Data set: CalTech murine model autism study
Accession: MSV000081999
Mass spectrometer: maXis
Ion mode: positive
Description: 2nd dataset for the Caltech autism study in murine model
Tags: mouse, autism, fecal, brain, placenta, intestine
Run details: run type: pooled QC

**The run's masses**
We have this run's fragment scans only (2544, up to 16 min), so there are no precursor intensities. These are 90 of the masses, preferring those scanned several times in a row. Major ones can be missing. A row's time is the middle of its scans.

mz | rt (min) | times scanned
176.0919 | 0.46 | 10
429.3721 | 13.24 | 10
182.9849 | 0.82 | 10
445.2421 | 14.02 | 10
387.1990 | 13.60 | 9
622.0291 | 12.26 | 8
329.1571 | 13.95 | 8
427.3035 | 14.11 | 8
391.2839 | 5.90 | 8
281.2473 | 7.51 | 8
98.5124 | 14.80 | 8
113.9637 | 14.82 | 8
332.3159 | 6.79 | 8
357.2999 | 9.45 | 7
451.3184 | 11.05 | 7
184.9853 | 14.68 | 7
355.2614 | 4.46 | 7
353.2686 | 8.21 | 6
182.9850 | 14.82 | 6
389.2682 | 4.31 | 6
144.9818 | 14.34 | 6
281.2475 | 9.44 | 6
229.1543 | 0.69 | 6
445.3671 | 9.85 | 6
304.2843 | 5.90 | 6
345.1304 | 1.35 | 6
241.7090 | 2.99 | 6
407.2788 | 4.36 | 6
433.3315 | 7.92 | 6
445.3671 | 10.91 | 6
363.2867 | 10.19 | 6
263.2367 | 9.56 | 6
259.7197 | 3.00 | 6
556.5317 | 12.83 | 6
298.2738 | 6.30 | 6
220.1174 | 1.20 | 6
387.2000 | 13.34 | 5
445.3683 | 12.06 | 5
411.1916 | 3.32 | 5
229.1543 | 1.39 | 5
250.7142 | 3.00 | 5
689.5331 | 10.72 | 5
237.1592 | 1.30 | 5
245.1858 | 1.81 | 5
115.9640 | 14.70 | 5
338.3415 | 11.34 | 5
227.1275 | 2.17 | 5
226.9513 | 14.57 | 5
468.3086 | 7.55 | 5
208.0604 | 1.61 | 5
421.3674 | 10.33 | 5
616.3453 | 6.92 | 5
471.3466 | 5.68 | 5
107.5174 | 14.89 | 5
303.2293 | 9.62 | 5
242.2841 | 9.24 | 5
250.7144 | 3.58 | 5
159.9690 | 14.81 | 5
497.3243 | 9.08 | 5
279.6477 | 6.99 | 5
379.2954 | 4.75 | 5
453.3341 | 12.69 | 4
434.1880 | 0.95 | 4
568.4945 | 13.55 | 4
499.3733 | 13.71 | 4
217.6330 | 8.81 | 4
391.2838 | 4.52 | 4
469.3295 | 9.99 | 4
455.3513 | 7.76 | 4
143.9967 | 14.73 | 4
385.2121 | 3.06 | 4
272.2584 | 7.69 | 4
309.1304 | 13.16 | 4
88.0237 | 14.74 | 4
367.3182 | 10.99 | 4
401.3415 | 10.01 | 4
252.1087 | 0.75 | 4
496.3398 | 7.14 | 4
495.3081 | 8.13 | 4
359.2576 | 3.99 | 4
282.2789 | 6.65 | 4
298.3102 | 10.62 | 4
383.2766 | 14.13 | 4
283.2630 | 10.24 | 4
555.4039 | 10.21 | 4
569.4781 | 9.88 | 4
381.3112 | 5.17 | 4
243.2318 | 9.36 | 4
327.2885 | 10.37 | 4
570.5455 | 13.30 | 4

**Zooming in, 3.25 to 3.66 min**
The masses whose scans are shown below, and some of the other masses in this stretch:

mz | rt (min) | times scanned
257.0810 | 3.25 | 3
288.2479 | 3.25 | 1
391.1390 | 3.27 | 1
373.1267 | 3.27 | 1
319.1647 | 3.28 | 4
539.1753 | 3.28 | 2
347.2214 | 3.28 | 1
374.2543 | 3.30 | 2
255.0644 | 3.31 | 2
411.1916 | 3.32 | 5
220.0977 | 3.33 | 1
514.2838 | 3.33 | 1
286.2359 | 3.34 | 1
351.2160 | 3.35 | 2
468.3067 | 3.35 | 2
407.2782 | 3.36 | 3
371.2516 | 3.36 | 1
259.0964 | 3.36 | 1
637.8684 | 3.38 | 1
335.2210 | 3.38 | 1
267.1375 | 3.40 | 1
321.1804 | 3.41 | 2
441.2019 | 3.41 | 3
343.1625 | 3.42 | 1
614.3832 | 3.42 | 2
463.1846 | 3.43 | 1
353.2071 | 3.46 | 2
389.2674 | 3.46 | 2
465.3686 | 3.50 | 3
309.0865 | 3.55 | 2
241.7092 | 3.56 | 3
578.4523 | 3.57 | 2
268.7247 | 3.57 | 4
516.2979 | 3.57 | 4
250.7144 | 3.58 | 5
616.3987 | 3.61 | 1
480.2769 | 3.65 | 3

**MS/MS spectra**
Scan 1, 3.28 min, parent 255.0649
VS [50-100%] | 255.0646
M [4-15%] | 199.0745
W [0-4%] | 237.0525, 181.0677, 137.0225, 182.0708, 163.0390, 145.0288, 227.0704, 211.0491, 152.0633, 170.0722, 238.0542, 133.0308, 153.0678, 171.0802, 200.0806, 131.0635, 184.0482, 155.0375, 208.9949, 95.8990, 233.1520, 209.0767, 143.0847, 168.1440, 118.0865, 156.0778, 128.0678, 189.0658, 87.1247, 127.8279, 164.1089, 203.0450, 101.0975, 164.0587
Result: The ion is C15H11O4+.
Structure candidates for C15H10O4 [M+H]+, most likely first: 0.10 Hispidol, O=C1C(=Cc2ccc(O)cc2)Oc2cc(O)ccc21 | 0.05 Daidzein, O=c1c(-c2ccc(O)cc2)coc2cc(O)ccc12 | 0.85 other
Assigned peaks: m/z 255.0646 C15H11O4+ precursor | m/z 227.0704 C14H11O3+ loss of CO | m/z 199.0745 C13H11O2+ loss of C2O2 | m/z 171.0802 C12H11O+ loss of C3O3 | m/z 170.0722 C12H10O+• | m/z 163.0390 C9H7O3+ loss of C6H4O | m/z 145.0288 C9H5O2+ loss of C6H6O2 | m/z 137.0225 C7H5O3+ loss of C8H6O

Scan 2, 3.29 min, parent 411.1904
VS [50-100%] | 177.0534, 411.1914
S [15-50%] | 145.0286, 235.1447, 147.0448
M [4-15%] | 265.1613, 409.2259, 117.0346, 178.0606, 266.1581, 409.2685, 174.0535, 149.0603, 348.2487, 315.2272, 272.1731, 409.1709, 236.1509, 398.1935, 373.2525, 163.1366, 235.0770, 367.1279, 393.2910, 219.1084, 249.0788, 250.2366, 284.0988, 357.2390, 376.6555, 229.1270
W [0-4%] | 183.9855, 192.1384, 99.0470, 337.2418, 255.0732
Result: Ion C23H27N2O5+, likely [M+H]+ of C23H26N2O5; structure open.
Structure candidates for C23H26N2O5 [M+H]+, most likely first: 0.38 COc1cc(C=CC(=O)NCCCCNC(=O)C=Cc2ccc(O)cc2)ccc1O | 0.10 COc1cc(C=CC(=O)OCC(=O)Nc2ccc(N3CCCCC3)cc2)ccc1O | 0.04 Coumaroyl feruloylputrescine, COc1cc(C=CC(=O)N(CCCCN)C(=O)C=Cc2ccc(O)cc2)ccc1O | 0.48 other
Assigned peaks: m/z 411.1914 C23H27N2O5+ precursor | m/z 367.1279 C20H19N2O5+ loss of C3H8 | m/z 235.1447 C13H19N2O2+ loss of C10H8O3 | m/z 177.0534 C10H9O3+ | m/z 149.0603 C9H9O2+ | m/z 147.0448 C9H7O2+ | m/z 145.0286 C9H5O2+

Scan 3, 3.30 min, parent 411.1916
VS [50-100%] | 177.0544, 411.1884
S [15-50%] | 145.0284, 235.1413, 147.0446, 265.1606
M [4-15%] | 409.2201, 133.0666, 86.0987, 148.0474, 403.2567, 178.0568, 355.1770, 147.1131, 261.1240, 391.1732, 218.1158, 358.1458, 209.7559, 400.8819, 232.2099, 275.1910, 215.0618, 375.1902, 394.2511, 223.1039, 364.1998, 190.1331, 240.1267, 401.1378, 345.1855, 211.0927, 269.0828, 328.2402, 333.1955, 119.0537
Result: Ion C23H27N2O5+, likely [M+H]+ of C23H26N2O5; structure open.
Structure candidates for C23H26N2O5 [M+H]+, most likely first: 0.38 COc1cc(C=CC(=O)NCCCCNC(=O)C=Cc2ccc(O)cc2)ccc1O | 0.05 Coumaroyl feruloylputrescine, COc1cc(C=CC(=O)N(CCCCN)C(=O)C=Cc2ccc(O)cc2)ccc1O | 0.57 other
Assigned peaks: m/z 411.1884 C23H27N2O5+ precursor | m/z 333.1955 C22H25N2O+ loss of CH2O4 | m/z 261.1240 C14H17N2O3+ loss of C9H10O2 | m/z 177.0544 C10H9O3+ | m/z 147.1131 C6H15N2O2+ | m/z 147.0446 C9H7O2+ | m/z 145.0284 C9H5O2+

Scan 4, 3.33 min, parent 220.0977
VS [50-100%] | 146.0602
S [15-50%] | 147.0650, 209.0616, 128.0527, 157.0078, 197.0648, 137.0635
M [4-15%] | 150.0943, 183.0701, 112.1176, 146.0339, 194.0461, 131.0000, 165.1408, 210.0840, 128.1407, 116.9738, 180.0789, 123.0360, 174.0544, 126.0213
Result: The ion is C12H14NO3+. A better scan would help confirm this. Much of the strong signal is not assigned to this ion.

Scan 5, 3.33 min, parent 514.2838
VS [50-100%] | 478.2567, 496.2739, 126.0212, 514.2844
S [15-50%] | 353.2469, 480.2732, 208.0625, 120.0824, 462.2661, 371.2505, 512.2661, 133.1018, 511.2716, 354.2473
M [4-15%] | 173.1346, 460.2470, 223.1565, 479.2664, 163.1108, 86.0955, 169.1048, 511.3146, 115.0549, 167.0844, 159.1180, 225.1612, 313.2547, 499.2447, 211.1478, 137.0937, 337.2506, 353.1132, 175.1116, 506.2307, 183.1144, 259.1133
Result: The ion is C26H44NO7S+.
Structure candidates for C26H43NO7S [M+H]+, most likely first: 0.21 7-oxo-taurodeoxycholate, CC(CCC(=O)NCCS(=O)(=O)O)C1CCC2C3C(=O)CC4CC(O)CCC4(C)C3CC(O)C12C | 0.79 other
Assigned peaks: m/z 514.2844 C26H44NO7S+ precursor | m/z 496.2739 C26H42NO6S+ loss of H2O | m/z 460.2470 C23H40O7S+• | m/z 353.2469 C24H33O2+ | m/z 337.2506 C24H33O+ | m/z 313.2547 C19H37OS+ | m/z 223.1565 C13H21NO2+• | m/z 211.1478 C16H19+ | m/z 208.0625 C7H14NO4S+ | m/z 175.1116 C12H15O+ | m/z 169.1048 C10H17S+ | m/z 167.0844 C13H11+ | m/z 163.1108 C11H15O+ | m/z 133.1018 C10H13+ | m/z 126.0212 C2H8NO3S+ | m/z 115.0549 C9H7+ | m/z 86.0955 C5H12N+

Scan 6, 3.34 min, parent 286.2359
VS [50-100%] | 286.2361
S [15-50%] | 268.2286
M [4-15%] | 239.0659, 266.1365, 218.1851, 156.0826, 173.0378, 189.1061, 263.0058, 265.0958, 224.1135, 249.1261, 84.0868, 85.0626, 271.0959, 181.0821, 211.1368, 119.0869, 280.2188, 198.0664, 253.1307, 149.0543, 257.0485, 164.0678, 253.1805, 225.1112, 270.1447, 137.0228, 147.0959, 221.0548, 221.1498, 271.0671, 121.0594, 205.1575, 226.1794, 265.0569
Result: Tentative composition C16H32NO3+. A better scan would help confirm this.

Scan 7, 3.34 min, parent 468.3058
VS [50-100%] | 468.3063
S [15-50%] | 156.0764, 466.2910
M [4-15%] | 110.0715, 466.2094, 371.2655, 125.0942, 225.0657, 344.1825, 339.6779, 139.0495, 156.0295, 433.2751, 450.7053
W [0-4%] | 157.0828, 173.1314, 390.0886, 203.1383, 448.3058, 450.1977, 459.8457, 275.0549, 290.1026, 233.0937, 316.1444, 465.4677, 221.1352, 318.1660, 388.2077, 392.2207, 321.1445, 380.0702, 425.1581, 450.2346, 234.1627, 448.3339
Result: Ion C24H42N3O6+, likely [M+H]+ of C24H41N3O6; structure open. A better scan would help confirm this.
Assigned peaks: m/z 468.3063 C24H42N3O6+ precursor | m/z 344.1825 C15H26N3O6+ loss of C9H16 | m/z 318.1660 C13H24N3O6+ loss of C11H18 | m/z 225.0657 C13H9N2O2+ | m/z 203.1383 C9H19N2O3+ | m/z 173.1314 C13H17+ | m/z 156.0764 C6H10N3O2+ | m/z 156.0295 C6H6NO4+ | m/z 139.0495 C6H7N2O2+ | m/z 110.0715 C5H8N3+

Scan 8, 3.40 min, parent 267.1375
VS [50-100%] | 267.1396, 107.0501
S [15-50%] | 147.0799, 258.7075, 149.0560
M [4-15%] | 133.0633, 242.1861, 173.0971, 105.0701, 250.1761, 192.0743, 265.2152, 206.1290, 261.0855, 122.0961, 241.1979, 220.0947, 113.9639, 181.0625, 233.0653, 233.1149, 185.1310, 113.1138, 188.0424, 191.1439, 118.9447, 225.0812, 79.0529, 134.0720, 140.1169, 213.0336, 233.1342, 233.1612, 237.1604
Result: Low-mass fragments fit 122.0961 C8H12N+, 105.0701 C8H9+.

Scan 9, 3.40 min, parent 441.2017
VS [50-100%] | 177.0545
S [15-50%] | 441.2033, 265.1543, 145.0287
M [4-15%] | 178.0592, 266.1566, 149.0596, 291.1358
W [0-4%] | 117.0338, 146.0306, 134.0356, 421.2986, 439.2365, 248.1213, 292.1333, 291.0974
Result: [M+H]+ of Diferuloyl putrescine (C24H28N2O6); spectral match. COc1cc(C=CC(=O)NCCCCNC(=O)C=Cc2ccc(O)c(OC)c2)ccc1O.
Assigned peaks: m/z 441.2033 C24H29N2O6+ precursor | m/z 292.1333 C19H18NO2+ loss of C5H11NO4 | m/z 265.1543 C14H21N2O3+ from *NCCCCNC(=O)C=Cc1ccc(O)c(OC)c1 | m/z 177.0545 C10H9O3+ feruloyl acylium | m/z 149.0596 C9H9O2+ from *C=Cc1ccc(O)c(OC)c1 | m/z 145.0287 C9H5O2+ | m/z 117.0338 C8H5O+

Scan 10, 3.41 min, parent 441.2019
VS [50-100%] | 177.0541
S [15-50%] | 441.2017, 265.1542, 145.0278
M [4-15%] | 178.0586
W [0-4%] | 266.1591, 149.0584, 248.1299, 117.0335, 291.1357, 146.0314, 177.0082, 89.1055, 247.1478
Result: [M+H]+ of Diferuloyl putrescine (C24H28N2O6); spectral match. COc1cc(C=CC(=O)NCCCCNC(=O)C=Cc2ccc(O)c(OC)c2)ccc1O.
Assigned peaks: m/z 441.2017 C24H29N2O6+ precursor | m/z 265.1542 C14H21N2O3+ from *NCCCCNC(=O)C=Cc1ccc(O)c(OC)c1 | m/z 247.1478 C19H19+ loss of C5H10N2O6 | m/z 177.0541 C10H9O3+ feruloyl acylium | m/z 145.0278 C9H5O2+ | m/z 117.0335 C8H5O+

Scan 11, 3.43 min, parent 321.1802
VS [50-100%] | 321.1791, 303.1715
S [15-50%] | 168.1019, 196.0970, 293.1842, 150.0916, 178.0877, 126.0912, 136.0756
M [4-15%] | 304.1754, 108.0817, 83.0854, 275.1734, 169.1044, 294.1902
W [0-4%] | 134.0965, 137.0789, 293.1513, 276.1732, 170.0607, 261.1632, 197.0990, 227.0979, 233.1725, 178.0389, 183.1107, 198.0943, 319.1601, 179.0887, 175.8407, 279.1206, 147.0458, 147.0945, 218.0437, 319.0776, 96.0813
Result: Ion C17H25N2O4+, likely [M+H]+ of C17H24N2O4; structure open.
Assigned peaks: m/z 321.1791 C17H25N2O4+ precursor | m/z 303.1715 C17H23N2O3+ loss of H2O | m/z 293.1842 C16H25N2O3+ loss of CO | m/z 196.0970 C10H14NO3+ loss of C7H11NO | m/z 170.0607 C11H8NO+ | m/z 168.1019 C9H14NO2+ loss of C8H11NO2 | m/z 150.0916 C9H12NO+ loss of C8H13NO3 | m/z 136.0756 C8H10NO+ loss of C9H15NO3 | m/z 134.0965 C9H12N+ loss of C8H13NO4 | m/z 126.0912 C7H12NO+ loss of C10H13NO3 | m/z 83.0854 C6H11+

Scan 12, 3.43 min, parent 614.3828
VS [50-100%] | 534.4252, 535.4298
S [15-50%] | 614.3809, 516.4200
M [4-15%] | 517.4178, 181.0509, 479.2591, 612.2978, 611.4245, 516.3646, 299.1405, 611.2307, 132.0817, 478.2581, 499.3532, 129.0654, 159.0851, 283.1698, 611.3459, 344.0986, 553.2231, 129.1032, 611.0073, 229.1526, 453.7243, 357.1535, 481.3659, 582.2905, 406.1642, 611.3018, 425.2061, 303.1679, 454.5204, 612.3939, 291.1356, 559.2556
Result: Losses from the precursor: SO3 to 534.4252. Low-mass fragments fit 129.0654 C5H9N2O2+.

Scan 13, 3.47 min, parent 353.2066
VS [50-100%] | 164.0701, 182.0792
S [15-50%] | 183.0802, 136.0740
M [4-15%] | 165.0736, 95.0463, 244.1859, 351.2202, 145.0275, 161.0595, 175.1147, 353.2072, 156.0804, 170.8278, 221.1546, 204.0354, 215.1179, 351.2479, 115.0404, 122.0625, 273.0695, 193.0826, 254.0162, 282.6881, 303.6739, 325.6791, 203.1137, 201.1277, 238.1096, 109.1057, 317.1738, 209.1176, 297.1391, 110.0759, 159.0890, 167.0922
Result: Tentative composition C18H29N2O5+.

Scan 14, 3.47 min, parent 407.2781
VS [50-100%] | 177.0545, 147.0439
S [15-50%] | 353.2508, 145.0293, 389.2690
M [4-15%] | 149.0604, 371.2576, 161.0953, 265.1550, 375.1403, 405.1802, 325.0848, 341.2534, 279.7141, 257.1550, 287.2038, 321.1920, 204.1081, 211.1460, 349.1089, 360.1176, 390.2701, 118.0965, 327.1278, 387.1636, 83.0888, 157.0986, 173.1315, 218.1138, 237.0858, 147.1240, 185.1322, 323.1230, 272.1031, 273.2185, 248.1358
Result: The ion is C24H39O5+.
Assigned peaks: m/z 389.2690 C24H37O4+ loss of H2O | m/z 371.2576 C24H35O3+ loss of 2 H2O | m/z 185.1322 C14H17+ | m/z 177.0545 C10H9O3+ | m/z 173.1315 C13H17+ | m/z 161.0953 C11H13O+ | m/z 149.0604 C9H9O2+ | m/z 147.0439 C9H7O2+

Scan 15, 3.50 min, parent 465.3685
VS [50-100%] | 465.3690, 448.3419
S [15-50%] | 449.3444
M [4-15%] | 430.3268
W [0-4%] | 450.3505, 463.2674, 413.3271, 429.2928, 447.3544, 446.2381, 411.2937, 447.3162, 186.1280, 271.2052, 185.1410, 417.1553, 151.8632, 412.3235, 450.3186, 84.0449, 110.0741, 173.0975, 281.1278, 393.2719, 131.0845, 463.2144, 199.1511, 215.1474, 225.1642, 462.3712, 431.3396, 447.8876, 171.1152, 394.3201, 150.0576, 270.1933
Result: Tentative composition C27H49N2O4+. A better scan would help confirm this.
Assigned peaks: m/z 465.3690 C27H49N2O4+ precursor | m/z 448.3419 C27H46NO4+ loss of NH3

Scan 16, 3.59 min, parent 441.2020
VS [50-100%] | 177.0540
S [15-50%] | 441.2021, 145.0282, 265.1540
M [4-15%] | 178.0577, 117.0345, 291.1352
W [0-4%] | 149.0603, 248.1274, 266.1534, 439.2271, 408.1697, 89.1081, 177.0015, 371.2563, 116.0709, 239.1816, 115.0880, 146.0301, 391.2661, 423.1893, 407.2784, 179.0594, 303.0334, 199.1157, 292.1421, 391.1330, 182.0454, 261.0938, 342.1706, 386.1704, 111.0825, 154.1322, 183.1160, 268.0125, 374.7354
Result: Tentative: Diferuloyl putrescine (C24H28N2O6, [M+H]+), O=C(C=Cc1ccc(O)c(OC)c1)NCCCCNC(=O)C=Cc1ccc(O)c(OC)c1, or a close isomer.
Assigned peaks: m/z 441.2021 C24H29N2O6+ precursor | m/z 266.1534 C18H20NO+ loss of C6H9NO5 | m/z 265.1540 C14H21N2O3+ loss of C10H8O3 | m/z 248.1274 C14H18NO3+ loss of C10H11NO3 | m/z 177.0540 C10H9O3+ | m/z 149.0603 C9H9O2+ | m/z 145.0282 C9H5O2+

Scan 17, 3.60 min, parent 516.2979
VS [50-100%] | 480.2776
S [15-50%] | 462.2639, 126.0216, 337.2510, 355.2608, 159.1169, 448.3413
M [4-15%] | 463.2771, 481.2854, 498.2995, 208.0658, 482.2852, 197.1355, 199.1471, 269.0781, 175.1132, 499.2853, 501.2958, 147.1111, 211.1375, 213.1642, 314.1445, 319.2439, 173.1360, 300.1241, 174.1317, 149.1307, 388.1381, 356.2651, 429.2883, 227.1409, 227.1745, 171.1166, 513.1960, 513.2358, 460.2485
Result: C26H45NO7S, [M+H]+: taurohyocholic acid or an isomer (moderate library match). CC(CCC(=O)NCCS(=O)(=O)O)C1CCC2C3C(O)C(O)C4CC(O)CCC4(C)C3CCC12C.
Assigned peaks: m/z 481.2854 C26H43NO5S+• | m/z 480.2776 C26H42NO5S+ loss of 2 H2O | m/z 355.2608 C24H35O2+ | m/z 337.2510 C24H33O+ | m/z 319.2439 C21H35S+ loss of C5H11NO7 | m/z 213.1642 C16H21+ | m/z 199.1471 C15H19+ | m/z 197.1355 C12H21S+ | m/z 173.1360 C10H21S+ | m/z 171.1166 C13H15+ | m/z 159.1169 C12H15+ | m/z 126.0216 C2H8NO3S+

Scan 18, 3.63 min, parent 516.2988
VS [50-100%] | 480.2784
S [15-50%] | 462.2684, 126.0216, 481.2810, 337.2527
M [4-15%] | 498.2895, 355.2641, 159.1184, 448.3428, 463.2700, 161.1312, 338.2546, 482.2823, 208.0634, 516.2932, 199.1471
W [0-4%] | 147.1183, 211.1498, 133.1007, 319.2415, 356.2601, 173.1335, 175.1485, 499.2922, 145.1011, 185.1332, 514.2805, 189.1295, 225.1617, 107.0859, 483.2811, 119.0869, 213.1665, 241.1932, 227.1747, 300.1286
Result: Formula C26H45NO7S, ion [M+H]+. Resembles taurohyocholic acid (C(CNC(=O)CCC(C)C1CCC2C3C(O)C(O)C4CC(O)CCC4(C)C3CCC12C)S(=O)(=O)O) but not peak for peak; possibly an isomer. Could also be Taurocholic acid (CC(CCC(=O)NCCS(=O)(=O)O)C1CCC2C3C(O)CC4CC(O)CCC4(C)C3CC(O)C12C).
Assigned peaks: m/z 516.2932 C26H46NO7S+ precursor | m/z 498.2895 C26H44NO6S+ loss of H2O | m/z 480.2784 C26H42NO5S+ loss of 2 H2O | m/z 462.2684 C26H40NO4S+ loss of 3 H2O | m/z 355.2641 C24H35O2+ | m/z 337.2527 C24H33O+ | m/z 319.2415 C24H31+ | m/z 126.0216 C2H8NO3S+

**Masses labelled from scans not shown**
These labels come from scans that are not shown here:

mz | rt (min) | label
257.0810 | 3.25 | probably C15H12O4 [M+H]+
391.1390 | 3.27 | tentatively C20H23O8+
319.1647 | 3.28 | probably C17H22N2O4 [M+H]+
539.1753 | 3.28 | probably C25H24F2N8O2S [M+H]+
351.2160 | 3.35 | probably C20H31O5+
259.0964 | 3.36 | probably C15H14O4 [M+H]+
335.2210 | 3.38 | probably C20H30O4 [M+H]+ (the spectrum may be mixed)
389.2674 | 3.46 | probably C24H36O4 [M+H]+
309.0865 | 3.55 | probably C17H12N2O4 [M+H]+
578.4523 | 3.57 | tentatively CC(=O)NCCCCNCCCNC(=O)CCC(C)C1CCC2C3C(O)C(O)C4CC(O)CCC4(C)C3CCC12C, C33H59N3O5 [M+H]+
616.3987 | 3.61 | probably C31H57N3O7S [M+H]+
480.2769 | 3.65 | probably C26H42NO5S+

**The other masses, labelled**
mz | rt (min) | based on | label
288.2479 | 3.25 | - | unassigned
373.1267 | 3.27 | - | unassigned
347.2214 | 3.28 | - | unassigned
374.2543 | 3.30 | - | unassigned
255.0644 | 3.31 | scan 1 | C15H11O4+
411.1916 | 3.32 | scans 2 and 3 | probably C23H26N2O5 [M+H]+
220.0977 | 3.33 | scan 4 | probably C12H14NO3+ (the spectrum may be mixed)
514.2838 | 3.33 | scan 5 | C26H44NO7S+
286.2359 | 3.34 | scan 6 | tentatively C16H32NO3+
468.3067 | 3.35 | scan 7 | probably C24H41N3O6 [M+H]+
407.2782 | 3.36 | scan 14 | C24H39O5+
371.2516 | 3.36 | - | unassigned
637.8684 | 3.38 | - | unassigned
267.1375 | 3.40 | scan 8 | unassigned
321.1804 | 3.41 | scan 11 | probably C17H24N2O4 [M+H]+
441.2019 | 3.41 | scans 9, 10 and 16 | putatively Diferuloyl putrescine, C24H28N2O6 [M+H]+
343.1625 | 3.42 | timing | probably [M+Na]+ of the molecule that gives 321.1804 (C17H24N2O4)
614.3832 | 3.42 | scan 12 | unassigned
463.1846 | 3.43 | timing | probably [M+Na]+ of the molecule that gives 441.2019 (putatively Diferuloyl putrescine)
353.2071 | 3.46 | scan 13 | tentatively C18H29N2O5+
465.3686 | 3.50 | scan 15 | tentatively C27H49N2O4+
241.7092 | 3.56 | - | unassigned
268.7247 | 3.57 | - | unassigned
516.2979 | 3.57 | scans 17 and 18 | tentatively taurohyocholic acid or an isomer, C26H45NO7S [M+H]+
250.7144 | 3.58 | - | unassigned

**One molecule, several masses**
- At 3.41 min, 2 masses probably come from one molecule, C17H24N2O4: 321.1804 [M+H]+ and 343.1625 [M+Na]+.
- At 3.41 min, 2 masses probably come from one molecule, putatively Diferuloyl putrescine (C24H28N2O6): 441.2019 [M+H]+ and 463.1846 [M+Na]+.